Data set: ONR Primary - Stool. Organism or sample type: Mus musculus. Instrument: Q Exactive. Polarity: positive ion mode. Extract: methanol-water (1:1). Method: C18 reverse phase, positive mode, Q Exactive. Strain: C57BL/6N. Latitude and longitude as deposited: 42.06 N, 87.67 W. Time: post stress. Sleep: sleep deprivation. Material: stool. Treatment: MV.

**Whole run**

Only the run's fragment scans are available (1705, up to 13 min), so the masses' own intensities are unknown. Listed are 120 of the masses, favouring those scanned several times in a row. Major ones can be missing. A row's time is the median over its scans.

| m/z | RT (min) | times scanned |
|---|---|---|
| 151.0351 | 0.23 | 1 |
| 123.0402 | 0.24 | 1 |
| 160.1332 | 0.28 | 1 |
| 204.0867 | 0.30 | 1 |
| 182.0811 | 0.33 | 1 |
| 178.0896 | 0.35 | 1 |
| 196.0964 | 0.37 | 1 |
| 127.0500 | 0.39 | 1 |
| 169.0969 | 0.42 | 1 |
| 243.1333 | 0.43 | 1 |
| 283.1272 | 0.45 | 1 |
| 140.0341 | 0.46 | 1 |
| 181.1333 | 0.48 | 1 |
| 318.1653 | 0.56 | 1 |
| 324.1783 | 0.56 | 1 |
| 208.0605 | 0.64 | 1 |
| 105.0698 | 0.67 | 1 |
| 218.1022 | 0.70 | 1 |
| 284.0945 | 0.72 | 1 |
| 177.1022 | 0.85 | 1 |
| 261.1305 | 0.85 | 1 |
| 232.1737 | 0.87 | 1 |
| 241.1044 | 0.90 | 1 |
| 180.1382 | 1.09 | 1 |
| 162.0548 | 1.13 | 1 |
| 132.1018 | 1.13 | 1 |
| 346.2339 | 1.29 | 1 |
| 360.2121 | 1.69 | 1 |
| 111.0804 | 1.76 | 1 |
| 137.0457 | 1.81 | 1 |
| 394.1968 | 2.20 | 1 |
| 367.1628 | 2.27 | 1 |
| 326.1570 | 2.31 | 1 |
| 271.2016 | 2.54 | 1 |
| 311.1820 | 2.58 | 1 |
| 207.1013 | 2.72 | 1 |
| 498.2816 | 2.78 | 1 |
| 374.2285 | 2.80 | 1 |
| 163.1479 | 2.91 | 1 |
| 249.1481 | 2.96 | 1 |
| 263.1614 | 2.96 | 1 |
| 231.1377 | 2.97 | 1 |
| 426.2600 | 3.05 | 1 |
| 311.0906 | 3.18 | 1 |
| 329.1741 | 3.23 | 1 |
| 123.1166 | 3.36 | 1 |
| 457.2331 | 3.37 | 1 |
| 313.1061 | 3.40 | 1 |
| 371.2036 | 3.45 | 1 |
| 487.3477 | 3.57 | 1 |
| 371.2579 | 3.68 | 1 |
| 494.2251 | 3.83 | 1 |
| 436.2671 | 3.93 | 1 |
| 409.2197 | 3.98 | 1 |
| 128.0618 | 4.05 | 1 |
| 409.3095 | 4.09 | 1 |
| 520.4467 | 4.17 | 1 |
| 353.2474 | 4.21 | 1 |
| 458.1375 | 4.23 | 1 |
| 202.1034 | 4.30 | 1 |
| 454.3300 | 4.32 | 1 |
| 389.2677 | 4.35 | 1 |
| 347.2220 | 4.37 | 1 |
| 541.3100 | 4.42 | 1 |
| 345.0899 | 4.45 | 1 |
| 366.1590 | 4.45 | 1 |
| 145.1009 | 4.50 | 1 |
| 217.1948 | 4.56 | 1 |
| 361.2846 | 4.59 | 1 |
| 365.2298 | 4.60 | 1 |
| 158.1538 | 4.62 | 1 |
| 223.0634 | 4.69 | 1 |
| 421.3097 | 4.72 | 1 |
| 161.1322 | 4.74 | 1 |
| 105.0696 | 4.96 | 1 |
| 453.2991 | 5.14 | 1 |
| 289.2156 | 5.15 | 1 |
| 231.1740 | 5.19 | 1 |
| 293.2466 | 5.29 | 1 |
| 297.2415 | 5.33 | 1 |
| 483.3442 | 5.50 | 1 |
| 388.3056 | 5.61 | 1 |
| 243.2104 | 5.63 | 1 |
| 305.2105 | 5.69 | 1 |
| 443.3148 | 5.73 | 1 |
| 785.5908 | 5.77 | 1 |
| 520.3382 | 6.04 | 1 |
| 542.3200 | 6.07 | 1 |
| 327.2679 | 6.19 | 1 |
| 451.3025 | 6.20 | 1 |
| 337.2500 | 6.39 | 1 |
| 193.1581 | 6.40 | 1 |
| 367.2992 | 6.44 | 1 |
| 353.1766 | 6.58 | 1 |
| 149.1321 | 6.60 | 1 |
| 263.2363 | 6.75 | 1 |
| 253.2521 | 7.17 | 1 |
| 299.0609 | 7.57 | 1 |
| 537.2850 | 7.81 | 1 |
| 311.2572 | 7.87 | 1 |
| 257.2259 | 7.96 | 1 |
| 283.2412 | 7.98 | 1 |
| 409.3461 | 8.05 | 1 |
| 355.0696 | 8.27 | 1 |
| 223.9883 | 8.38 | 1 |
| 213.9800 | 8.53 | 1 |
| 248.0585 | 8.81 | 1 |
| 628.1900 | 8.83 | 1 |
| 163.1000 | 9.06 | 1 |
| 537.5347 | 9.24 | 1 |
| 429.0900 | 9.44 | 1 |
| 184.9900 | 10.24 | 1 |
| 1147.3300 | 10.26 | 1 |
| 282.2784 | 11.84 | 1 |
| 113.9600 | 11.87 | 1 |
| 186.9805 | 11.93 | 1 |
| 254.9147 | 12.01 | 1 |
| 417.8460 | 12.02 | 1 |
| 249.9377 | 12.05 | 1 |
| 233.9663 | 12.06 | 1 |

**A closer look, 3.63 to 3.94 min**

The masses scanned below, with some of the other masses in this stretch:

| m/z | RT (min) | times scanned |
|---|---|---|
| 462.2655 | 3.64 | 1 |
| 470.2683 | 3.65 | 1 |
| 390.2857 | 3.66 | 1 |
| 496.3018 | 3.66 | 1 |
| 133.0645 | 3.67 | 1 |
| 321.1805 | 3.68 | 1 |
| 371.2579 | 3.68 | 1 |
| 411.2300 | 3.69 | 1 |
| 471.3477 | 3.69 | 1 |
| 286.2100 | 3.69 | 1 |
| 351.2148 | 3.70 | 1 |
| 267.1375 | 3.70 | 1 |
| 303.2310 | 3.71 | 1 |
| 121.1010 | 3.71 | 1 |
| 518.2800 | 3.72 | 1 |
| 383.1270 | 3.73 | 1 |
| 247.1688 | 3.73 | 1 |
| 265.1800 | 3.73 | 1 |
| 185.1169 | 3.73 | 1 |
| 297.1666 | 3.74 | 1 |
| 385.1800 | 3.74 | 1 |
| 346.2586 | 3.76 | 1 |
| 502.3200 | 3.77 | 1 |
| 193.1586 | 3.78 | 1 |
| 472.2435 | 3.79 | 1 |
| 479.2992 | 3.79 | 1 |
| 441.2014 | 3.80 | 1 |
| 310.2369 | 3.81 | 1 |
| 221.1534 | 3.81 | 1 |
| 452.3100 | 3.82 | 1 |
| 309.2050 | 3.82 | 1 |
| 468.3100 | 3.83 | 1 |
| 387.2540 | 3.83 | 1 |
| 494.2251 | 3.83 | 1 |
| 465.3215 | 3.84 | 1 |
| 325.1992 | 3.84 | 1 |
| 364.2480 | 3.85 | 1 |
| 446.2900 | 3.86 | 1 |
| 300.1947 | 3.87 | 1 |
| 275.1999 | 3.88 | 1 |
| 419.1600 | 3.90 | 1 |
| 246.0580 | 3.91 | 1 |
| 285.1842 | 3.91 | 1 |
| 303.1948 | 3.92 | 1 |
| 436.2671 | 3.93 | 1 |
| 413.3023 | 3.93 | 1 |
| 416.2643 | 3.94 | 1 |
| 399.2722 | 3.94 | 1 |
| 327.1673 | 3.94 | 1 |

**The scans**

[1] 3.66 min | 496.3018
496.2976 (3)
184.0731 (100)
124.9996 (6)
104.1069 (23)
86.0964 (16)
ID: [M+H]+ of PC 15:0, C23H46NO8P. Confidence 0.95.
Peak assignments:
496.2976: C23H47NO8P+ (precursor)
184.0731: C5H15NO4P+
124.9996: C2H6O4P+
104.1069: C5H14NO+
86.0964: C5H12N+

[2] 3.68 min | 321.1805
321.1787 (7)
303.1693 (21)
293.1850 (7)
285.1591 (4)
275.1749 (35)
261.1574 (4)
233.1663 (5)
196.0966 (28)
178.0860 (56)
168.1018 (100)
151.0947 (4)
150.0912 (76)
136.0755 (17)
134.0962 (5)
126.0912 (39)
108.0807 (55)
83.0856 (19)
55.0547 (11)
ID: Ion C17H25N2O4+, likely [M+H]+ of C17H24N2O4; structure open. Confidence 0.92.
Peak assignments:
321.1787: C17H25N2O4+ (precursor)
303.1693: C17H23N2O3+ (loss of H2O)
293.1850: C16H25N2O3+ (loss of CO)
275.1749: C16H23N2O2+ (loss of CH2O2)
196.0966: C10H14NO3+
178.0860: C10H12NO2+
168.1018: C9H14NO2+
150.0912: C9H12NO+
136.0755: C8H10NO+
134.0962: C9H12N+
126.0912: C7H12NO+
108.0807: C7H10N+
83.0856: C6H11+
55.0547: C4H7+

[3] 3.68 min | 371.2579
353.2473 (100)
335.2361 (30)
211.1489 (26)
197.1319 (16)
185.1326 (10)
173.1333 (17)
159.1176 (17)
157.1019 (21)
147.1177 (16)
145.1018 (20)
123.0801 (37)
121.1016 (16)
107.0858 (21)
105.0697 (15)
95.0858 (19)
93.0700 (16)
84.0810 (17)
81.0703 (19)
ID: The ion is best explained as C24H35O3+.
Peak assignments:
353.2473: C24H33O2+ (loss of H2O)
335.2361: C24H31O+ (loss of 2 H2O)
211.1489: C16H19+
197.1319: C15H17+
185.1326: C14H17+
159.1176: C12H15+
157.1019: C12H13+
147.1177: C11H15+
145.1018: C11H13+
123.0801: C8H11O+
121.1016: C9H13+
107.0858: C8H11+
105.0697: C8H9+
95.0858: C7H11+
93.0700: C7H9+
81.0703: C6H9+

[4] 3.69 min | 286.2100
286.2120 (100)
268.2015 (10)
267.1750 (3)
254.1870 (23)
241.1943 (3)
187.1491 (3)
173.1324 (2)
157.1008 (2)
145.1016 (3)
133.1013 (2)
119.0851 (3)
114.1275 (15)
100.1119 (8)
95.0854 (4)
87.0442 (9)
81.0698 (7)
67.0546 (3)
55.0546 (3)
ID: By mass alone: 114.1275 C7H16N+, 100.1119 C6H14N+, 81.0698 C6H9+, 67.0546 C5H7+, 55.0546 C4H7+. No formula scored well. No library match.

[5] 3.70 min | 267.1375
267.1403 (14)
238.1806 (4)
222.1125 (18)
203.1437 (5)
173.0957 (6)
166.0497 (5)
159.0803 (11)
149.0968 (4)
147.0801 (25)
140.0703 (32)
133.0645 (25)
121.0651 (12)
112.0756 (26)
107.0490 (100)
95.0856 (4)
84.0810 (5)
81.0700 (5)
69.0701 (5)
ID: Composition C18H19O2+; not identified further. Confidence 0.93.
Peak assignments:
267.1403: C18H19O2+ (precursor)
173.0957: C12H13O+ (loss of C6H6O)
159.0803: C11H11O+
147.0801: C10H11O+
133.0645: C9H9O+
121.0651: C8H9O+
107.0490: C7H7O+
95.0856: C7H11+
81.0700: C6H9+
69.0701: C5H9+

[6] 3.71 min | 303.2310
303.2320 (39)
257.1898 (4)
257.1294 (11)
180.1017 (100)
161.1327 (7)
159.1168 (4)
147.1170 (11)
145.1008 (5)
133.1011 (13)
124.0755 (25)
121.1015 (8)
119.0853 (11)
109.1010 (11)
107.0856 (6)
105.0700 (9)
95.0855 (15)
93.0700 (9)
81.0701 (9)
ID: Best ion formula, uncertain: C20H31O2+. This scan alone may not settle the call. Much of the strong signal is not assigned to this ion.

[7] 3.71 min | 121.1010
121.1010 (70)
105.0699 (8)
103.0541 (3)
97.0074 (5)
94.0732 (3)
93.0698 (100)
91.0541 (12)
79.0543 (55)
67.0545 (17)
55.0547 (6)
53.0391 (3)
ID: Composition C9H13+; not identified further. Possibly formed in the source. Confidence 1.00.
Peak assignments:
121.1010: C9H13+ (precursor)
105.0699: C8H9+ (loss of CH4)
93.0698: C7H9+ (loss of C2H4)
91.0541: C7H7+ (loss of C2H6)
79.0543: C6H7+ (loss of C3H6)
67.0545: C5H7+ (loss of C4H6)
55.0547: C4H7+ (loss of C5H6)

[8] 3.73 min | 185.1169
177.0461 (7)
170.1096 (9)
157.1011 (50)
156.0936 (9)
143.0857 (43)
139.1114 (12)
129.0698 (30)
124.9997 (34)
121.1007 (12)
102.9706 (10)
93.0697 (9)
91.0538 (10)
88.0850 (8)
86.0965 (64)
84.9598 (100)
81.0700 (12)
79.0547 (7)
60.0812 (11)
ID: Precursor loses CH2O2 to 139.1114, CH2O2 + H2O to 121.1007. By mass alone: 139.1114 C9H15O+, 121.1007 C9H13+, 93.0697 C7H9+, 81.0700 C6H9+, 79.0547 C6H7+, 60.0812 C3H10N+. No formula scored well. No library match.

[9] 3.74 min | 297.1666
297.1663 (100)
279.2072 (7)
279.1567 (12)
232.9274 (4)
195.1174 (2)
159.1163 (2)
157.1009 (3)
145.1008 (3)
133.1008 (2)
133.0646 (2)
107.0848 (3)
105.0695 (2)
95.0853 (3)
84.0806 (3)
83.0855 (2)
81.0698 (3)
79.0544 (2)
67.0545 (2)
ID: Precursor loses H2O to 279.1567. By mass alone: 159.1163 C12H15+, 157.1009 C12H13+, 145.1008 C11H13+, 133.1008 C10H13+, 107.0848 C8H11+, 105.0695 C8H9+, 95.0853 C7H11+, 84.0806 C5H10N+, 83.0855 C6H11+, 81.0698 C6H9+, 79.0544 C6H7+, 67.0545 C5H7+. Possible markers: 84.0806 (lysine or pipecolate immonium). No formula scored well. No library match.

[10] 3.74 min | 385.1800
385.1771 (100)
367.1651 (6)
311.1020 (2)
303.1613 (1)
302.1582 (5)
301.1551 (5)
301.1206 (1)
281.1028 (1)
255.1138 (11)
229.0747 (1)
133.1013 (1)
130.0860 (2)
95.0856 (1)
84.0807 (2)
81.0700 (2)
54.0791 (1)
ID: By mass alone: 133.1013 C10H13+, 130.0860 C6H12NO2+, 95.0856 C7H11+, 84.0807 C5H10N+, 81.0700 C6H9+. Possible markers: 84.0807 (lysine or pipecolate immonium). No formula scored well. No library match.

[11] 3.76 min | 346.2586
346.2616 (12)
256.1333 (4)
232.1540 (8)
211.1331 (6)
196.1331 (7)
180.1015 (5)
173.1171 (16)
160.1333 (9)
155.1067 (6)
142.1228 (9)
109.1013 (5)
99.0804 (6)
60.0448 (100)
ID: Best ion formula, uncertain: C18H36NO5+. This scan alone may not settle the call. Confidence 0.65.
Peak assignments:
346.2616: C18H36NO5+ (precursor)
232.1540: C11H22NO4+
180.1015: C10H14NO2+
173.1171: C9H17O3+
160.1333: C8H18NO2+
155.1067: C9H15O2+
142.1228: C8H16NO+
109.1013: C8H13+
99.0804: C6H11O+
60.0448: C2H6NO+

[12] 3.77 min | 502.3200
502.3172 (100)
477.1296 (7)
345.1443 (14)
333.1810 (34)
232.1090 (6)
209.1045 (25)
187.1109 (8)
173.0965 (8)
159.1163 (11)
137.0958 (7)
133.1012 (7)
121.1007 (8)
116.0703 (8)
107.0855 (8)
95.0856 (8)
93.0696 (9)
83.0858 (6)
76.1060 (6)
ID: By mass alone: 159.1163 C12H15+, 137.0958 C9H13O+, 133.1012 C10H13+, 121.1007 C9H13+, 116.0703 C5H10NO2+, 107.0855 C8H11+, 95.0856 C7H11+, 93.0696 C7H9+, 83.0858 C6H11+. No formula scored well. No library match.

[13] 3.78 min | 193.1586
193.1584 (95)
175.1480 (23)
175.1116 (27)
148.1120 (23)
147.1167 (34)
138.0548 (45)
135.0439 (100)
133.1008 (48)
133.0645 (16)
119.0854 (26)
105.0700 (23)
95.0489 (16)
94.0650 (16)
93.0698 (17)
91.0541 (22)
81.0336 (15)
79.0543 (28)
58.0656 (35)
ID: Composition C13H21O+; not identified further.

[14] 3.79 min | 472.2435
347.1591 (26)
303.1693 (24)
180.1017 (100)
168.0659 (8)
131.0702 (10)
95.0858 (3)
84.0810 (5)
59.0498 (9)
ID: Best ion formula, uncertain: C25H34N3O6+. This ion alone may not settle the call. Confidence 0.83.
Peak assignments:
347.1591: C18H23N2O5+
303.1693: C17H23N2O3+
180.1017: C10H14NO2+
168.0659: C8H10NO3+
131.0702: C6H11O3+
84.0810: C5H10N+
59.0498: C3H7O+

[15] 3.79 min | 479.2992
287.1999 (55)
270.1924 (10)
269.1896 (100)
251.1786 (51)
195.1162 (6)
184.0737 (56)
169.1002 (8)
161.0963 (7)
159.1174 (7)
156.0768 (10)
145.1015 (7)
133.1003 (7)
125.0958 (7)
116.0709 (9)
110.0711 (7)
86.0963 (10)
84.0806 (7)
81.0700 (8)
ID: By mass alone: 156.0768 C6H10N3O2+, 145.1015 C11H13+, 125.0958 C8H13O+, 116.0709 C5H10NO2+, 110.0711 C5H8N3+, 86.0963 C5H12N+, 84.0806 C5H10N+, 81.0700 C6H9+. No formula scored well. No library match.

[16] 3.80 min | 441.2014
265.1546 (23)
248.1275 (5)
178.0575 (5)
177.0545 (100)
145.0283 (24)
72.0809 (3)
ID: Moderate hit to Diferuloyl putrescine, COc1cc(C=CC(=O)NCCCCNC(=O)C=Cc2ccc(O)c(OC)c2)ccc1O; C24H28N2O6 as [M+H]+. The formula is firmer than the structure. Belongs to Phenols.
Peak assignments:
265.1546: C14H21N2O3+
248.1275: C14H18NO3+
177.0545: C10H9O3+
145.0283: C9H5O2+

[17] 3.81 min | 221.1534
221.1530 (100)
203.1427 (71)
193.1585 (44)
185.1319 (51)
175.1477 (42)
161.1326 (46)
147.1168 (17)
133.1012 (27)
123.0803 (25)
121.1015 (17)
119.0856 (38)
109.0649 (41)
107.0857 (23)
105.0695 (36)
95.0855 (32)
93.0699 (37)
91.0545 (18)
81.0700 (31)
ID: Composition C14H21O2+; not identified further. Confidence 0.99.
Peak assignments:
221.1530: C14H21O2+ (precursor)
203.1427: C14H19O+ (loss of H2O)
193.1585: C13H21O+ (loss of CO)
185.1319: C14H17+ (loss of 2 H2O)
175.1477: C13H19+ (loss of CH2O2)
161.1326: C12H17+ (loss of C2H4O2)
147.1168: C11H15+ (loss of C3H6O2)
133.1012: C10H13+ (loss of C4H8O2)
123.0803: C8H11O+ (loss of C6H10O)
121.1015: C9H13+
119.0856: C9H11+
109.0649: C7H9O+
107.0857: C8H11+
105.0695: C8H9+
95.0855: C7H11+
93.0699: C7H9+
91.0545: C7H7+
81.0700: C6H9+

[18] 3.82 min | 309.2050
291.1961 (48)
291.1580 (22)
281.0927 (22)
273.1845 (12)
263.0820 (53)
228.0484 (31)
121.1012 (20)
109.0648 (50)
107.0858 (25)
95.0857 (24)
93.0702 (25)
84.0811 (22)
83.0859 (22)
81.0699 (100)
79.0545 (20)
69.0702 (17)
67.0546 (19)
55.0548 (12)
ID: Precursor loses 2 H2O to 273.1845. By mass alone: 121.1012 C9H13+, 109.0648 C7H9O+, 107.0858 C8H11+, 95.0857 C7H11+, 93.0702 C7H9+, 84.0811 C5H10N+, 83.0859 C6H11+, 81.0699 C6H9+, 79.0545 C6H7+, 69.0702 C5H9+, 67.0546 C5H7+, 55.0548 C4H7+. Possible markers: 84.0811 (lysine or pipecolate immonium). No formula scored well. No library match.

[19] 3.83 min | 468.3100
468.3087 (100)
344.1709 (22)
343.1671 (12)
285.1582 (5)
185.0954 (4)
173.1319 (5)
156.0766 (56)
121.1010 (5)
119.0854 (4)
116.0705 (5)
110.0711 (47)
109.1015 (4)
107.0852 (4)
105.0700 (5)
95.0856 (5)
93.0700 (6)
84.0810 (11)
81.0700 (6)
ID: Best ion formula, uncertain: C29H42NO4+. This scan alone may not settle the call.

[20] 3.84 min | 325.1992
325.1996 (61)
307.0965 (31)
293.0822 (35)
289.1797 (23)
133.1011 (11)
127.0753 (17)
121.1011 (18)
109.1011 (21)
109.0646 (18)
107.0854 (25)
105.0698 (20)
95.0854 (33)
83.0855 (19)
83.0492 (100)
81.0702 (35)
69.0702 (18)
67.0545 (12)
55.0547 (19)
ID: Composition C18H29O5+; not identified further. Confidence 1.00.
Peak assignments:
325.1996: C18H29O5+ (precursor)
289.1797: C18H25O3+ (loss of 2 H2O)
133.1011: C10H13+
127.0753: C7H11O2+
121.1011: C9H13+
109.1011: C8H13+
109.0646: C7H9O+
107.0854: C8H11+
105.0698: C8H9+
95.0854: C7H11+
83.0855: C6H11+
83.0492: C5H7O+
81.0702: C6H9+
69.0702: C5H9+
67.0545: C5H7+
55.0547: C4H7+

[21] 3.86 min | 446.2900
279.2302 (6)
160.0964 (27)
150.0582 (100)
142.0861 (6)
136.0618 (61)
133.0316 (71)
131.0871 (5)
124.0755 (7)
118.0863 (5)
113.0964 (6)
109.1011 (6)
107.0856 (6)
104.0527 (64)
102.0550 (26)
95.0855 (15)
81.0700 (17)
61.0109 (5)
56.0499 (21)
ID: Ion C23H44NO5S+, likely [M+H]+ of C23H43NO5S; structure open. Confidence 0.92. Likely class: Carboxylic acids and derivatives.
Peak assignments:
160.0964: C7H14NO3+
150.0582: C5H12NO2S+
142.0861: C7H12NO2+
133.0316: C5H9O2S+
124.0755: C7H10NO+
118.0863: C5H12NO2+
113.0964: C7H13O+
109.1011: C8H13+
107.0856: C8H11+
104.0527: C4H10NS+
102.0550: C4H8NO2+
95.0855: C7H11+
81.0700: C6H9+
61.0109: C2H5S+
56.0499: C3H6N+

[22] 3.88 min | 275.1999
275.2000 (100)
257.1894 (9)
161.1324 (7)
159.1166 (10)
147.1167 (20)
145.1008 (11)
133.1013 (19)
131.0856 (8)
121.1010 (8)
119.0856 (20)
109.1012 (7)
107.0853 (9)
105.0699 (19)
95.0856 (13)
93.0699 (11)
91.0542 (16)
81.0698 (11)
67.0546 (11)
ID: Composition C18H27O2+; not identified further. Confidence 1.00. Likely class: Fatty Acyls.
Peak assignments:
275.2000: C18H27O2+ (precursor)
257.1894: C18H25O+ (loss of H2O)
161.1324: C12H17+
159.1166: C12H15+
147.1167: C11H15+
145.1008: C11H13+
133.1013: C10H13+
131.0856: C10H11+
121.1010: C9H13+
119.0856: C9H11+
109.1012: C8H13+
107.0853: C8H11+
105.0699: C8H9+
95.0856: C7H11+
93.0699: C7H9+
91.0542: C7H7+
81.0698: C6H9+
67.0546: C5H7+

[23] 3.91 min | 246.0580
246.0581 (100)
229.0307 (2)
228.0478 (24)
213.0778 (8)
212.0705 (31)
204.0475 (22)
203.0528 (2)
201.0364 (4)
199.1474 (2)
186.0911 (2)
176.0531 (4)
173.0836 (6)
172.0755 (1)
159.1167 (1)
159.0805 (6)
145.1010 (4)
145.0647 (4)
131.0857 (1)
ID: Composition C13H12NO2S+; not identified further. Confidence 1.00.
Peak assignments:
246.0581: C13H12NO2S+ (precursor)
229.0307: C13H9O2S+ (loss of NH3)
228.0478: C13H10NOS+ (loss of H2O)
213.0778: C13H11NO2+•
212.0705: C13H10NO2+ (loss of H2S)
204.0475: C11H10NOS+ (loss of C2H2O)
203.0528: C12H11OS+ (loss of HNCO)
201.0364: C12H9OS+ (loss of CH3NO)
186.0911: C12H12NO+ (loss of COS)
176.0531: C10H10NS+ (loss of C3H2O2)
173.0836: C11H11NO+•
172.0755: C11H10NO+ (loss of C2H2OS)
159.0805: C11H11O+ (loss of C2HNOS)
145.0647: C10H9O+
131.0857: C10H11+

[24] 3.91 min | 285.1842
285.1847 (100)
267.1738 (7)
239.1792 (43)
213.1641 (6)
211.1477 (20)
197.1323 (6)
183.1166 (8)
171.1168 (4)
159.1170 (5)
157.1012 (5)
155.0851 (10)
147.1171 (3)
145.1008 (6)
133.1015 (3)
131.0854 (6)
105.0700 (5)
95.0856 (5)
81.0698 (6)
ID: Composition C19H25O2+; not identified further. Confidence 1.00.
Peak assignments:
285.1847: C19H25O2+ (precursor)
267.1738: C19H23O+ (loss of H2O)
239.1792: C18H23+ (loss of CH2O2)
213.1641: C16H21+ (loss of C3H4O2)
211.1477: C16H19+ (loss of C3H6O2)
197.1323: C15H17+ (loss of C4H8O2)
183.1166: C14H15+
171.1168: C13H15+
159.1170: C12H15+
157.1012: C12H13+
155.0851: C12H11+
147.1171: C11H15+
145.1008: C11H13+
133.1015: C10H13+
131.0854: C10H11+
105.0700: C8H9+
95.0856: C7H11+
81.0698: C6H9+

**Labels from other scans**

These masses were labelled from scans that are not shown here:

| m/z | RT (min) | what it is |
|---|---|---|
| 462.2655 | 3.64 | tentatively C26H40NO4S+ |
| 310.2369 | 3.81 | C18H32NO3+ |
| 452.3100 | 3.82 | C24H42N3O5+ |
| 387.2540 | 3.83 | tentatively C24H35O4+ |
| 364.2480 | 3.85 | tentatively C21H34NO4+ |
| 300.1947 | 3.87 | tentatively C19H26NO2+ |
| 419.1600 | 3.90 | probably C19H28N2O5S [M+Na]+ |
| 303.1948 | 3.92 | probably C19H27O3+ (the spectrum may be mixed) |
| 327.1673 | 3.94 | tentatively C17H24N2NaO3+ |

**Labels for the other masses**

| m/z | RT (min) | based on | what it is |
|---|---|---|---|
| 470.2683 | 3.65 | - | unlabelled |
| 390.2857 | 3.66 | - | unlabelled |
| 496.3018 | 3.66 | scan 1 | PC 15:0, C23H46NO8P [M+H]+ |
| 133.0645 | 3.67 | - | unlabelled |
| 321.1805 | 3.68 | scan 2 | probably C17H24N2O4 [M+H]+ |
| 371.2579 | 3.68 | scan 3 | C24H35O3+ |
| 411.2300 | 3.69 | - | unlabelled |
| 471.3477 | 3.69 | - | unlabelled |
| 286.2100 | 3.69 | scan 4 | unlabelled |
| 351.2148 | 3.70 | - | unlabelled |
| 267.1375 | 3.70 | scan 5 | C18H19O2+ |
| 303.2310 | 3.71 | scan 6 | tentatively C20H31O2+ (the spectrum may be mixed) |
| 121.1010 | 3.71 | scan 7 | C9H13+ |
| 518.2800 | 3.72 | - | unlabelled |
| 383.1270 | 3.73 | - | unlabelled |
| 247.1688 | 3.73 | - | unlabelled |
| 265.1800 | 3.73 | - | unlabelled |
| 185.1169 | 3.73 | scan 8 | unlabelled |
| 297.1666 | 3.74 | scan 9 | unlabelled |
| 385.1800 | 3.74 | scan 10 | unlabelled |
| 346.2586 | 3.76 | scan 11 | tentatively C18H36NO5+ |
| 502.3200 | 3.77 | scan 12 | unlabelled |
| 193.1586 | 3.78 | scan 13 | probably C13H21O+ |
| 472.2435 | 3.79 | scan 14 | tentatively C25H34N3O6+ |
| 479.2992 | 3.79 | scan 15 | unlabelled |
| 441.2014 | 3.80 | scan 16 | tentatively Diferuloyl putrescine or an isomer, C24H28N2O6 [M+H]+ |
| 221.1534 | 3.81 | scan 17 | C14H21O2+ |
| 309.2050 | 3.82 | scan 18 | unlabelled |
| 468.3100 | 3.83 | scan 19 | tentatively C29H42NO4+ |
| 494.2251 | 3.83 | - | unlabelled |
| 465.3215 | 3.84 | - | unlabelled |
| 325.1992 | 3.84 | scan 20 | C18H29O5+ |
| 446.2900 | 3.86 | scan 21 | probably C23H43NO5S [M+H]+ |
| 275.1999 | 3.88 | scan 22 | C18H27O2+ |
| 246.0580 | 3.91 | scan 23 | C13H12NO2S+ |
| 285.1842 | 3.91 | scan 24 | C19H25O2+ |
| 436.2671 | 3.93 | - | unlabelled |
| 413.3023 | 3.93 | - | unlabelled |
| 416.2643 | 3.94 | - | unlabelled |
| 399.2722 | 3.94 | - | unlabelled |